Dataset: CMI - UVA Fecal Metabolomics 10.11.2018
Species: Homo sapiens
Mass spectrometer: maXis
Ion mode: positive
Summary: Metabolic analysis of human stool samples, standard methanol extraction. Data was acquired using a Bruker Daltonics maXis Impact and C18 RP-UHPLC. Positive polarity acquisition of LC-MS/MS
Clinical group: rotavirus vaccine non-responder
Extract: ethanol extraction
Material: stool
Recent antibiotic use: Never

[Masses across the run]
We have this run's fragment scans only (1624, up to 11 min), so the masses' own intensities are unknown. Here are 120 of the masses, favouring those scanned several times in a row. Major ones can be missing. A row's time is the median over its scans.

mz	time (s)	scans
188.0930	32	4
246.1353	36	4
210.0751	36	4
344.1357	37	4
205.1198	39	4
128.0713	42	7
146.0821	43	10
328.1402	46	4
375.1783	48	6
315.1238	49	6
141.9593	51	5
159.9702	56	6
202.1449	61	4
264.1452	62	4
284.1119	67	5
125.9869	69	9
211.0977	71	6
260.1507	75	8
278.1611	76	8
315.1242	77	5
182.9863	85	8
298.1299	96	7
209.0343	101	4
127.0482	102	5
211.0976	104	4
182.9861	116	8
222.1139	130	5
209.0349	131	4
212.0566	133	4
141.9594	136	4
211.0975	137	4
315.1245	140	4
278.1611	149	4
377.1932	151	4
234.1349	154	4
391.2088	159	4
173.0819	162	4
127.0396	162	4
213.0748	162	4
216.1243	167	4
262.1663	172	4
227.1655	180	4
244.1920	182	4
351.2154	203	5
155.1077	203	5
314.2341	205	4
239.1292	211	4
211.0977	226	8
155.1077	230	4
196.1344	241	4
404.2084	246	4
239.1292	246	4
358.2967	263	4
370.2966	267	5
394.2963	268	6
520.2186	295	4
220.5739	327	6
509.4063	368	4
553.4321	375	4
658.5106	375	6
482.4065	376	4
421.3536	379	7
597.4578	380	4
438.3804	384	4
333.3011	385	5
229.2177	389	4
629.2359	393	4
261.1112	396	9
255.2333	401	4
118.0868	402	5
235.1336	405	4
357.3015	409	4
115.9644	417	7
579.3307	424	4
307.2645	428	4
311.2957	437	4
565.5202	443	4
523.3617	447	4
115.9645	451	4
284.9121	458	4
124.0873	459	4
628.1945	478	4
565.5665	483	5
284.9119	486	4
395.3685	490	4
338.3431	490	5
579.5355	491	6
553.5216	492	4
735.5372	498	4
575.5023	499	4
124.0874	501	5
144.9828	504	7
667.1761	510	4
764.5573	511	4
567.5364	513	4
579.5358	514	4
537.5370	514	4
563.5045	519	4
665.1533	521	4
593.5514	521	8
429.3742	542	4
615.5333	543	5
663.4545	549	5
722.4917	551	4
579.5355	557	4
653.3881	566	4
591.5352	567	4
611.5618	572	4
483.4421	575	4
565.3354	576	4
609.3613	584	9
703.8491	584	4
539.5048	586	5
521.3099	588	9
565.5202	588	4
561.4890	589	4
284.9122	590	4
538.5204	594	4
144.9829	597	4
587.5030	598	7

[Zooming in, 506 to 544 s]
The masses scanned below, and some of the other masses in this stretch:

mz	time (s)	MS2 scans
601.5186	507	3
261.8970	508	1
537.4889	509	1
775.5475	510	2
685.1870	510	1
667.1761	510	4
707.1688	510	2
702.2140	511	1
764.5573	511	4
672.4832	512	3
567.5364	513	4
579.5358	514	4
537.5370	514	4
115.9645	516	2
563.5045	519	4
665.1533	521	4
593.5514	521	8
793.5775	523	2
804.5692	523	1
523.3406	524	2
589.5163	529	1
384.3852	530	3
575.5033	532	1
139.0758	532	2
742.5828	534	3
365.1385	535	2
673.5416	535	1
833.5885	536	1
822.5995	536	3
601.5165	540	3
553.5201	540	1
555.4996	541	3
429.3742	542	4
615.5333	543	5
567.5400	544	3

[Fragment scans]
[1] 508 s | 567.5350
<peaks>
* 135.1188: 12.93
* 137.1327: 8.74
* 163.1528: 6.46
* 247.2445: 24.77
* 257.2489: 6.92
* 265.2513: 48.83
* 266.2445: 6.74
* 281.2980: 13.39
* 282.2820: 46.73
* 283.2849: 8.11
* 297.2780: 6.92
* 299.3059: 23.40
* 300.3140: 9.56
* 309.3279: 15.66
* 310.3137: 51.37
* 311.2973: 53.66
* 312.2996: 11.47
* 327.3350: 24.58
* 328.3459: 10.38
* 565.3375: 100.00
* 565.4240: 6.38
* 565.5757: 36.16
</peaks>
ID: Ion formula C36H71O4+; adduct and structure open. A better scan would help confirm this. Some main peaks are unassigned, so the spectrum may be mixed.

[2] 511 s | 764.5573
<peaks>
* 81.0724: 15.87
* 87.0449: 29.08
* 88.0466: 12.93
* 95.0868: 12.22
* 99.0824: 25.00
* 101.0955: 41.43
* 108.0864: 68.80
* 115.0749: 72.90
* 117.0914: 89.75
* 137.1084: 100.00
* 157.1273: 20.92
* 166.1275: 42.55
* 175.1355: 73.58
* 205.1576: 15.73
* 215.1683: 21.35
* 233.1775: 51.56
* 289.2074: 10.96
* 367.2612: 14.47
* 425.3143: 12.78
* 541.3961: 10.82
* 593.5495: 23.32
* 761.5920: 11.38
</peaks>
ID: Tentative composition C44H79NO7P+. A better scan would help confirm this.

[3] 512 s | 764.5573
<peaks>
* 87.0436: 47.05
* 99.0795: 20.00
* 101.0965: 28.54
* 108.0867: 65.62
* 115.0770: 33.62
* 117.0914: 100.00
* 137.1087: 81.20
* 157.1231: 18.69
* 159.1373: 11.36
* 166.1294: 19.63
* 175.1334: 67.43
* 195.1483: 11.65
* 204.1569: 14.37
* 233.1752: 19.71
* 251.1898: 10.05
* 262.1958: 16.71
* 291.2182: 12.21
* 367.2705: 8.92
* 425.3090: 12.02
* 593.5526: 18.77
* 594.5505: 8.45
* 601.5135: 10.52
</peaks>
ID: Tentative composition C44H79NO7P+. A better scan would help confirm this. (p = 0.67).
Annotated peaks: 594.5505: C37H72NO4+; 593.5526: C38H73O4+; 425.3090: C28H41O3+; 251.1898: C15H25NO2+•; 233.1752: C12H25O4+; 175.1334: C9H19O3+; 157.1231: C9H17O2+; 117.0914: C6H13O2+; 101.0965: C6H13O+; 87.0436: C4H7O2+

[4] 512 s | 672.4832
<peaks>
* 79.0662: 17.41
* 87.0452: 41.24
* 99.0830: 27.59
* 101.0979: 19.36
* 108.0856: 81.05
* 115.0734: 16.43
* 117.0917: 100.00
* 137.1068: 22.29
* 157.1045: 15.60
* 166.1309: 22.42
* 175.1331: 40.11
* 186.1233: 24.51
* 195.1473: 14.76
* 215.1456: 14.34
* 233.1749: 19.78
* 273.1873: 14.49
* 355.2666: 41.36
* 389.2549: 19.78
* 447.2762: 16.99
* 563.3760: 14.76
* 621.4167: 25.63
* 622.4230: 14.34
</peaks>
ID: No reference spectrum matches. No formula scored well. By mass alone: 117.0917 C6H13O2+, 87.0452 C4H7O2+.

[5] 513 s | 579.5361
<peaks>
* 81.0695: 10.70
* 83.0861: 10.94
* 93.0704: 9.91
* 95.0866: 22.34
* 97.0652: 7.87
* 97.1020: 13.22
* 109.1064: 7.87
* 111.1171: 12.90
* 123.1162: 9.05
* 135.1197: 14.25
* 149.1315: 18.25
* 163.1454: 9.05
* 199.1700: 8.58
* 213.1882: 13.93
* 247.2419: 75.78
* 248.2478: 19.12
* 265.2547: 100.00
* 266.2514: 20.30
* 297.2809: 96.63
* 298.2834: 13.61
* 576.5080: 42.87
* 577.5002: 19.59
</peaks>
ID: Tentative composition C37H71O4+. A better scan would help confirm this. (p = 0.80).
Annotated peaks: 297.2809: C19H37O2+; 265.2547: C18H33O+; 199.1700: C12H23O2+; 111.1171: C8H15+; 97.1020: C7H13+; 97.0652: C6H9O+; 95.0866: C7H11+; 93.0704: C7H9+; 83.0861: C6H11+; 81.0695: C6H9+

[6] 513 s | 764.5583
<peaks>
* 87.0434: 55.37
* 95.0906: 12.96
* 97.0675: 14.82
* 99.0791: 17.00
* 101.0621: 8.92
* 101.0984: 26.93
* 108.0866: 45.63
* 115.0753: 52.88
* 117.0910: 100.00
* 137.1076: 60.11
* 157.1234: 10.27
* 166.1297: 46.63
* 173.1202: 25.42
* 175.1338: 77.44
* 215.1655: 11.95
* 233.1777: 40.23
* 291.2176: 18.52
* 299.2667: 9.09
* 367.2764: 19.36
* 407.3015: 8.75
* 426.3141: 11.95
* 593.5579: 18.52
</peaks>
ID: Tentative composition C44H79NO7P+. A better scan would help confirm this. (p = 0.66).
Annotated peaks: 593.5579: C41H71NO+•; 426.3141: C24H45NO3P+; 233.1777: C15H23NO+•; 215.1655: C12H23O3+; 175.1338: C9H19O3+; 173.1202: C12H15N+•; 157.1234: C9H17O2+; 117.0910: C6H13O2+; 115.0753: C6H11O2+

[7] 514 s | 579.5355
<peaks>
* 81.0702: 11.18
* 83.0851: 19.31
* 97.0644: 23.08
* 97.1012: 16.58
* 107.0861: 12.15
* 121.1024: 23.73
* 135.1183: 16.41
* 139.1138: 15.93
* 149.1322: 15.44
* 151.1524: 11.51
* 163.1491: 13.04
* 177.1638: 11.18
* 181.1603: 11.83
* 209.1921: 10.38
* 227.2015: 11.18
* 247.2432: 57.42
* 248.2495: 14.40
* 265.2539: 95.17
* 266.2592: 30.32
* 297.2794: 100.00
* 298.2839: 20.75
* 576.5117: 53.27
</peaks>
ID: Tentative composition C37H71O4+. (p = 0.61).
Annotated peaks: 297.2794: C19H37O2+; 265.2539: C18H33O+; 247.2432: C18H31+; 227.2015: C14H27O2+; 181.1603: C12H21O+; 177.1638: C13H21+; 163.1491: C12H19+; 149.1322: C11H17+; 135.1183: C10H15+; 121.1024: C9H13+; 107.0861: C8H11+; 97.1012: C7H13+; 97.0644: C6H9O+; 83.0851: C6H11+; 81.0702: C6H9+

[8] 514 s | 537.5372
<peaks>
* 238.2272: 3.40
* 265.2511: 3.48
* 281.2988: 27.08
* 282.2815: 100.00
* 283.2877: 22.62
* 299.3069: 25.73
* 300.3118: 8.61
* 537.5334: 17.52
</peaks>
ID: Ion C34H69N2O2+, likely [M+H]+ of C34H68N2O2; structure open. A better scan would help confirm this. (p = 0.76).
Annotated peaks: 537.5334: C34H69N2O2+ (precursor); 299.3069: C18H39N2O+; 282.2815: C18H36NO+
Structure candidates for C34H68N2O2 [M+H]+, most likely first: N-[2-(hexadecanoylamino)ethyl]hexadecanamide, CCCCCCCCCCCCCCCC(=O)NCCNC(=O)CCCCCCCCCCCCCCC, p=0.22; 2-hexyl-N-[2-(2-hexyldecanoylamino)ethyl]decanamide, CCCCCCCCC(CCCCCC)C(=O)NCCNC(=O)C(CCCCCC)CCCCCCCC, p=0.04; not listed, p=0.74

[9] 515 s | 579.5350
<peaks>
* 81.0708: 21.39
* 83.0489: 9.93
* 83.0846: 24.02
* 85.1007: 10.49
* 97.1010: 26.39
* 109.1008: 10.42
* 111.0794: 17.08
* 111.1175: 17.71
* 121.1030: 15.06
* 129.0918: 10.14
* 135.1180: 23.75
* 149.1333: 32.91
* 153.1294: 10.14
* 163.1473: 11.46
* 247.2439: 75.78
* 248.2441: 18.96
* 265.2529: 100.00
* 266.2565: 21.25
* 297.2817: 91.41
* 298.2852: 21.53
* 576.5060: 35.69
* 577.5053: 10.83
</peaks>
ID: Tentative composition C37H71O4+. (p = 0.61).
Annotated peaks: 297.2817: C19H37O2+; 265.2529: C18H33O+; 247.2439: C18H31+; 149.1333: C11H17+; 135.1180: C10H15+; 129.0918: C7H13O2+; 111.1175: C8H15+; 109.1008: C8H13+; 97.1010: C7H13+; 85.1007: C6H13+; 83.0489: C5H7O+; 81.0708: C6H9+

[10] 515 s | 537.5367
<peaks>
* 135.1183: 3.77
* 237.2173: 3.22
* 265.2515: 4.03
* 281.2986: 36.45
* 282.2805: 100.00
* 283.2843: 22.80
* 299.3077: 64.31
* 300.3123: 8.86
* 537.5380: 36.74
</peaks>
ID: Ion C34H69N2O2+, likely [M+H]+ of C34H68N2O2; structure open. A better scan would help confirm this. (p = 0.74).
Annotated peaks: 537.5380: C34H69N2O2+ (precursor); 299.3077: C18H39N2O+; 282.2805: C18H36NO+
Structure candidates for C34H68N2O2 [M+H]+, most likely first: N-[2-(hexadecanoylamino)ethyl]hexadecanamide, CCCCCCCCCCCCCCCC(=O)NCCNC(=O)CCCCCCCCCCCCCCC, p=0.18; 2-hexyl-N-[2-(2-hexyldecanoylamino)ethyl]decanamide, CCCCCCCCC(CCCCCC)C(=O)NCCNC(=O)C(CCCCCC)CCCCCCCC, p=0.04; not listed, p=0.78

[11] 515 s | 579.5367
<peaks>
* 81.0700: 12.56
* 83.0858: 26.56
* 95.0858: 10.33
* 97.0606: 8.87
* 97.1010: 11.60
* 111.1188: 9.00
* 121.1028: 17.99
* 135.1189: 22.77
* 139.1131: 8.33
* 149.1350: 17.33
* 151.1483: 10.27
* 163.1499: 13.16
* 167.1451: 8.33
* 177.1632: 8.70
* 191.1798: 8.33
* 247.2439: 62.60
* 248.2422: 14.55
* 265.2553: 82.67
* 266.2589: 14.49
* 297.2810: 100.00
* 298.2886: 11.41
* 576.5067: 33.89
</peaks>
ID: Tentative composition C37H71O4+. A better scan would help confirm this. (p = 0.80).
Annotated peaks: 297.2810: C19H37O2+; 247.2439: C18H31+; 191.1798: C14H23+; 163.1499: C12H19+; 151.1483: C11H19+; 139.1131: C9H15O+; 97.1010: C7H13+; 95.0858: C7H11+; 83.0858: C6H11+; 81.0700: C6H9+

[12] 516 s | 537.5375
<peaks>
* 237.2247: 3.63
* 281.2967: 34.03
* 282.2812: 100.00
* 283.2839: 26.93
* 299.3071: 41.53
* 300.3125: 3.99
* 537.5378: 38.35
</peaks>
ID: [M+H]+ of C34H68N2O2; a weak lead is N-[2-(hexadecanoylamino)ethyl]hexadecanamide, CCCCCCCCCCCCCCCC(=O)NCCNC(=O)CCCCCCCCCCCCCCC or something close to it. (p = 0.67). Class: Fatty Acyls.
Annotated peaks: 537.5378: C34H69N2O2+ (precursor); 299.3071: C18H39N2O+; 282.2812: C18H36NO+; 281.2967: C18H37N2+

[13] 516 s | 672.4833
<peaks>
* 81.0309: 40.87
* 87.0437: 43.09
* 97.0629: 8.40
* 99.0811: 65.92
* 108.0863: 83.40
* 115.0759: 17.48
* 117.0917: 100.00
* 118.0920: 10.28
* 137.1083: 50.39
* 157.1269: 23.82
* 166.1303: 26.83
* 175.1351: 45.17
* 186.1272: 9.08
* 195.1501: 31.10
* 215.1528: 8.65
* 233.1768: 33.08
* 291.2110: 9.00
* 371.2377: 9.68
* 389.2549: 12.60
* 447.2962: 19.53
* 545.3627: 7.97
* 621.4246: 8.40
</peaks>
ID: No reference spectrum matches. No formula scored well. By mass alone: 137.1083 C8H13N2+, 117.0917 C6H13O2+, 115.0759 C6H11O2+, 99.0811 C6H11O+, 87.0437 C4H7O2+.

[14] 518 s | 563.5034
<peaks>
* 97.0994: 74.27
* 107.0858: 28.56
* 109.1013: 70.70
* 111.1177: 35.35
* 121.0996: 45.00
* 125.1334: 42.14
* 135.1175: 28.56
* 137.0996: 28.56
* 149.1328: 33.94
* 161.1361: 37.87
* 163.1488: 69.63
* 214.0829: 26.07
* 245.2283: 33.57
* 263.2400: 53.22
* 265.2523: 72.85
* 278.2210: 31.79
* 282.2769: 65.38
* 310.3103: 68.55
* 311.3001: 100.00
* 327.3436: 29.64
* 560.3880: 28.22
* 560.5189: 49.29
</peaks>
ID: Tentative composition C36H67O4+. A better scan would help confirm this. Some main peaks are unassigned, so the spectrum may be mixed.

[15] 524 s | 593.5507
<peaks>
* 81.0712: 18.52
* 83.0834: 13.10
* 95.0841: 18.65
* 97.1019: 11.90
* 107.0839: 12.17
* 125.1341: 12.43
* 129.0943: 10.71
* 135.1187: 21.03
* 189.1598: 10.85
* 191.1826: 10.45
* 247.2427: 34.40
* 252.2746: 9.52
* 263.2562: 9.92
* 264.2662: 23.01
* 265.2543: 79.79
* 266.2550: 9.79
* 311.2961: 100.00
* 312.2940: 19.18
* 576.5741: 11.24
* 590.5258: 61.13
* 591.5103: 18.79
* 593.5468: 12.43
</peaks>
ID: Tentative composition C38H73O4+. A better scan would help confirm this. (p = 0.81).
Annotated peaks: 593.5468: C38H73O4+ (precursor); 311.2961: C20H39O2+; 265.2543: C18H33O+; 247.2427: C18H31+; 97.1019: C7H13+; 81.0712: C6H9+

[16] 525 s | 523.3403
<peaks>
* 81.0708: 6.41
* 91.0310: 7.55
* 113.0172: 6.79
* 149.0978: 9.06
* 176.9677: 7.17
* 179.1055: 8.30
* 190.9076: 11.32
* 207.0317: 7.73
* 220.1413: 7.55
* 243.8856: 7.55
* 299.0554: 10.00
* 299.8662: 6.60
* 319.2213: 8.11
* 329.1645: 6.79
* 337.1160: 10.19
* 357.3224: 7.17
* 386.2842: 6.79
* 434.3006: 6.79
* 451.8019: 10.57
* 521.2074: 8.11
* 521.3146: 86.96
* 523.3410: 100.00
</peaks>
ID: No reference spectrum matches. No formula scored well. By mass alone: 81.0708 C6H9+.

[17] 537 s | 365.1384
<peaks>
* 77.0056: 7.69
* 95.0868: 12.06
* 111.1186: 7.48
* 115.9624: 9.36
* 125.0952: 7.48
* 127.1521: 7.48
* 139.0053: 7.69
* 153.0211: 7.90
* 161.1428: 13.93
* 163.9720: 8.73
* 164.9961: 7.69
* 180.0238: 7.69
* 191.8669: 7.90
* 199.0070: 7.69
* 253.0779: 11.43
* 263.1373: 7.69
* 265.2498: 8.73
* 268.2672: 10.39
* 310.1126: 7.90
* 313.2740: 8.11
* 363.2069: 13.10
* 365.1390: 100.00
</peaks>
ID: Tentative composition C20H22NaO5+. A better scan would help confirm this.

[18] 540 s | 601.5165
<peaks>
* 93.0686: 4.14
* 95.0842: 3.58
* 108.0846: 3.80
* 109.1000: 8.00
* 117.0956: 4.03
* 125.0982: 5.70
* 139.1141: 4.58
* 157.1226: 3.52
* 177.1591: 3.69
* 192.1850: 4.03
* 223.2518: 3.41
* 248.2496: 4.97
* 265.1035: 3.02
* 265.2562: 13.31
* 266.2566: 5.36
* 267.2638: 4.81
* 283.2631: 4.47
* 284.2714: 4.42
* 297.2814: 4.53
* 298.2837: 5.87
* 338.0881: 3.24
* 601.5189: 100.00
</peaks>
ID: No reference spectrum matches. No formula scored well.

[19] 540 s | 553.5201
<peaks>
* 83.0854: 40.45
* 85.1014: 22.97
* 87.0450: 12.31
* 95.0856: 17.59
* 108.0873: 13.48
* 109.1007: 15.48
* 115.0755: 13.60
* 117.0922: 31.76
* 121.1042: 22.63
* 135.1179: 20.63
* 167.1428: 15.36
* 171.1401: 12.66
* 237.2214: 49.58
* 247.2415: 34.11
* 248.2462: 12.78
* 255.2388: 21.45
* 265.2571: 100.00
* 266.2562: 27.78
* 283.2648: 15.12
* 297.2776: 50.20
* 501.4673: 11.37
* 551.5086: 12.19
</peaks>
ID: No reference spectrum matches. No formula scored well. By mass alone: 135.1179 C10H15+, 117.0922 C6H13O2+, 95.0856 C7H11+, 87.0450 C4H7O2+, 85.1014 C6H13+, 83.0854 C6H11+.

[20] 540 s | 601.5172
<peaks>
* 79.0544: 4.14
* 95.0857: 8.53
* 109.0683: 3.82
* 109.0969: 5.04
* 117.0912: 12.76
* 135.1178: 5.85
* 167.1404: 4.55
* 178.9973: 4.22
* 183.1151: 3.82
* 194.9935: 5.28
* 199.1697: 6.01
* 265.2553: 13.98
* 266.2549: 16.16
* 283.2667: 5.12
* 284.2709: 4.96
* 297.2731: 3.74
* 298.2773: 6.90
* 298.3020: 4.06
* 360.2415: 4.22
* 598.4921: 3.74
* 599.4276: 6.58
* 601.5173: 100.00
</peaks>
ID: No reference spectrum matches. No formula scored well. By mass alone: 135.1178 C10H15+, 95.0857 C7H11+, 79.0544 C6H7+.

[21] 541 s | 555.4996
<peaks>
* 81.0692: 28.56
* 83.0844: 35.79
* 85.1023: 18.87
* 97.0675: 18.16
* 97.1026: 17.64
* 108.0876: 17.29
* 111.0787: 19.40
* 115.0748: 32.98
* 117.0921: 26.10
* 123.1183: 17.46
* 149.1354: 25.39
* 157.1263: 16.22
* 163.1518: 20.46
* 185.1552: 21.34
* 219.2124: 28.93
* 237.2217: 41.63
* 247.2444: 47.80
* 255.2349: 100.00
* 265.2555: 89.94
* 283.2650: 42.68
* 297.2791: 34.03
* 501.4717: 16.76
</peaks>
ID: Tentative composition C34H67O5+.

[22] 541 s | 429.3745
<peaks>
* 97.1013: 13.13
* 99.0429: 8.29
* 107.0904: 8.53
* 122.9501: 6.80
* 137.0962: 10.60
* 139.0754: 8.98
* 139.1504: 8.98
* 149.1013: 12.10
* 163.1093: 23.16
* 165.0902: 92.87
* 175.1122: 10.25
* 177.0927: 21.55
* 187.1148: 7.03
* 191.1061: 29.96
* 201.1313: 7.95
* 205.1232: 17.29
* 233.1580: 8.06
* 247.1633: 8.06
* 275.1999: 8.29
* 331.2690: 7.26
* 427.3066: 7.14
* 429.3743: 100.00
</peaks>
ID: Ion formula C29H49O2+; adduct and structure open.

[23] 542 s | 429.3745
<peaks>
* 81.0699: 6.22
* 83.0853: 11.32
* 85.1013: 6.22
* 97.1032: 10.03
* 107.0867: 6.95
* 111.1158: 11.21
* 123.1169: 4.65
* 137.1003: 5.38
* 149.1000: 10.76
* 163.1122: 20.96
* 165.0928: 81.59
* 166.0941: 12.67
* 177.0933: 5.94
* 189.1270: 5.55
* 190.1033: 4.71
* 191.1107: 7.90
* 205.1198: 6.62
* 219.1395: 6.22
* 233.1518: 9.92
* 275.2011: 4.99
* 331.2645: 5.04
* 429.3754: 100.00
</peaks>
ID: Ion formula C29H49O2+; adduct and structure open.

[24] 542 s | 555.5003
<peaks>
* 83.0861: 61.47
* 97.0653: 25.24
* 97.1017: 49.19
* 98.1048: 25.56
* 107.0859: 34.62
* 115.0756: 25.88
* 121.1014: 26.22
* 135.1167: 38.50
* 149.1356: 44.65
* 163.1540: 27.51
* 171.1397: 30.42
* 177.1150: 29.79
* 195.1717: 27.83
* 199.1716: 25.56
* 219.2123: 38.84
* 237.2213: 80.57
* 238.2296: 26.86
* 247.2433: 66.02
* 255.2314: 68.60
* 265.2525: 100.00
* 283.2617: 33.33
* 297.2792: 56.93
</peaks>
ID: Tentative composition C34H67O5+. (p = 0.85).
Annotated peaks: 297.2792: C19H37O2+; 265.2525: C18H33O+; 247.2433: C18H31+; 237.2213: C16H29O+; 219.2123: C16H27+; 171.1397: C10H19O2+; 135.1167: C10H15+; 121.1014: C9H13+; 115.0756: C6H11O2+; 107.0859: C8H11+; 97.1017: C7H13+; 97.0653: C6H9O+; 83.0861: C6H11+

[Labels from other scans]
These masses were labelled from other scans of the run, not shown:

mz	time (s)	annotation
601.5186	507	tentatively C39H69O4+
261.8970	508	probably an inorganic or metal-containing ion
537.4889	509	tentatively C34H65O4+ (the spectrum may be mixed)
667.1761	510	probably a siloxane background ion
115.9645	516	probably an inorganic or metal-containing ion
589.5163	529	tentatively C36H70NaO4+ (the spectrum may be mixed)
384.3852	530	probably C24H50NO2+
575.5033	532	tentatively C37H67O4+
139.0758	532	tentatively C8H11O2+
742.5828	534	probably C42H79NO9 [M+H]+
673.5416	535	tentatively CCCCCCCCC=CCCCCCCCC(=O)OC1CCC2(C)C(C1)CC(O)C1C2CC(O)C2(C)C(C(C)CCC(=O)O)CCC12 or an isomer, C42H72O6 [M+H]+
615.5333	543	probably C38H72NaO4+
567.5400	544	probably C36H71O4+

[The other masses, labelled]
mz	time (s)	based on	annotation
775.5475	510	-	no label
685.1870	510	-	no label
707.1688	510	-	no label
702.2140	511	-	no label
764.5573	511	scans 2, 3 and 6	tentatively C44H79NO7P+
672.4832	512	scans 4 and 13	no label
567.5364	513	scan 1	probably C36H71O4+ (the spectrum may be mixed)
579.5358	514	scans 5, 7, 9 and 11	tentatively C37H71O4+
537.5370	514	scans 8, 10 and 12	tentatively N-[2-(hexadecanoylamino)ethyl]hexadecanamide or an isomer, C34H68N2O2 [M+H]+, usually a lab contaminant
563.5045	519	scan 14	tentatively C36H67O4+ (the spectrum may be mixed)
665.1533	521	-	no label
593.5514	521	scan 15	tentatively C38H73O4+
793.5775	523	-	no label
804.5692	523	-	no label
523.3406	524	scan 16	no label
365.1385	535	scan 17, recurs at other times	tentatively C20H22NaO5+ (perhaps background, or a peak's tail)
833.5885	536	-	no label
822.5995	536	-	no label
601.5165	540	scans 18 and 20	no label
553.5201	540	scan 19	no label
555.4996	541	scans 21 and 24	tentatively C34H67O5+
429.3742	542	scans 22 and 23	probably C29H49O2+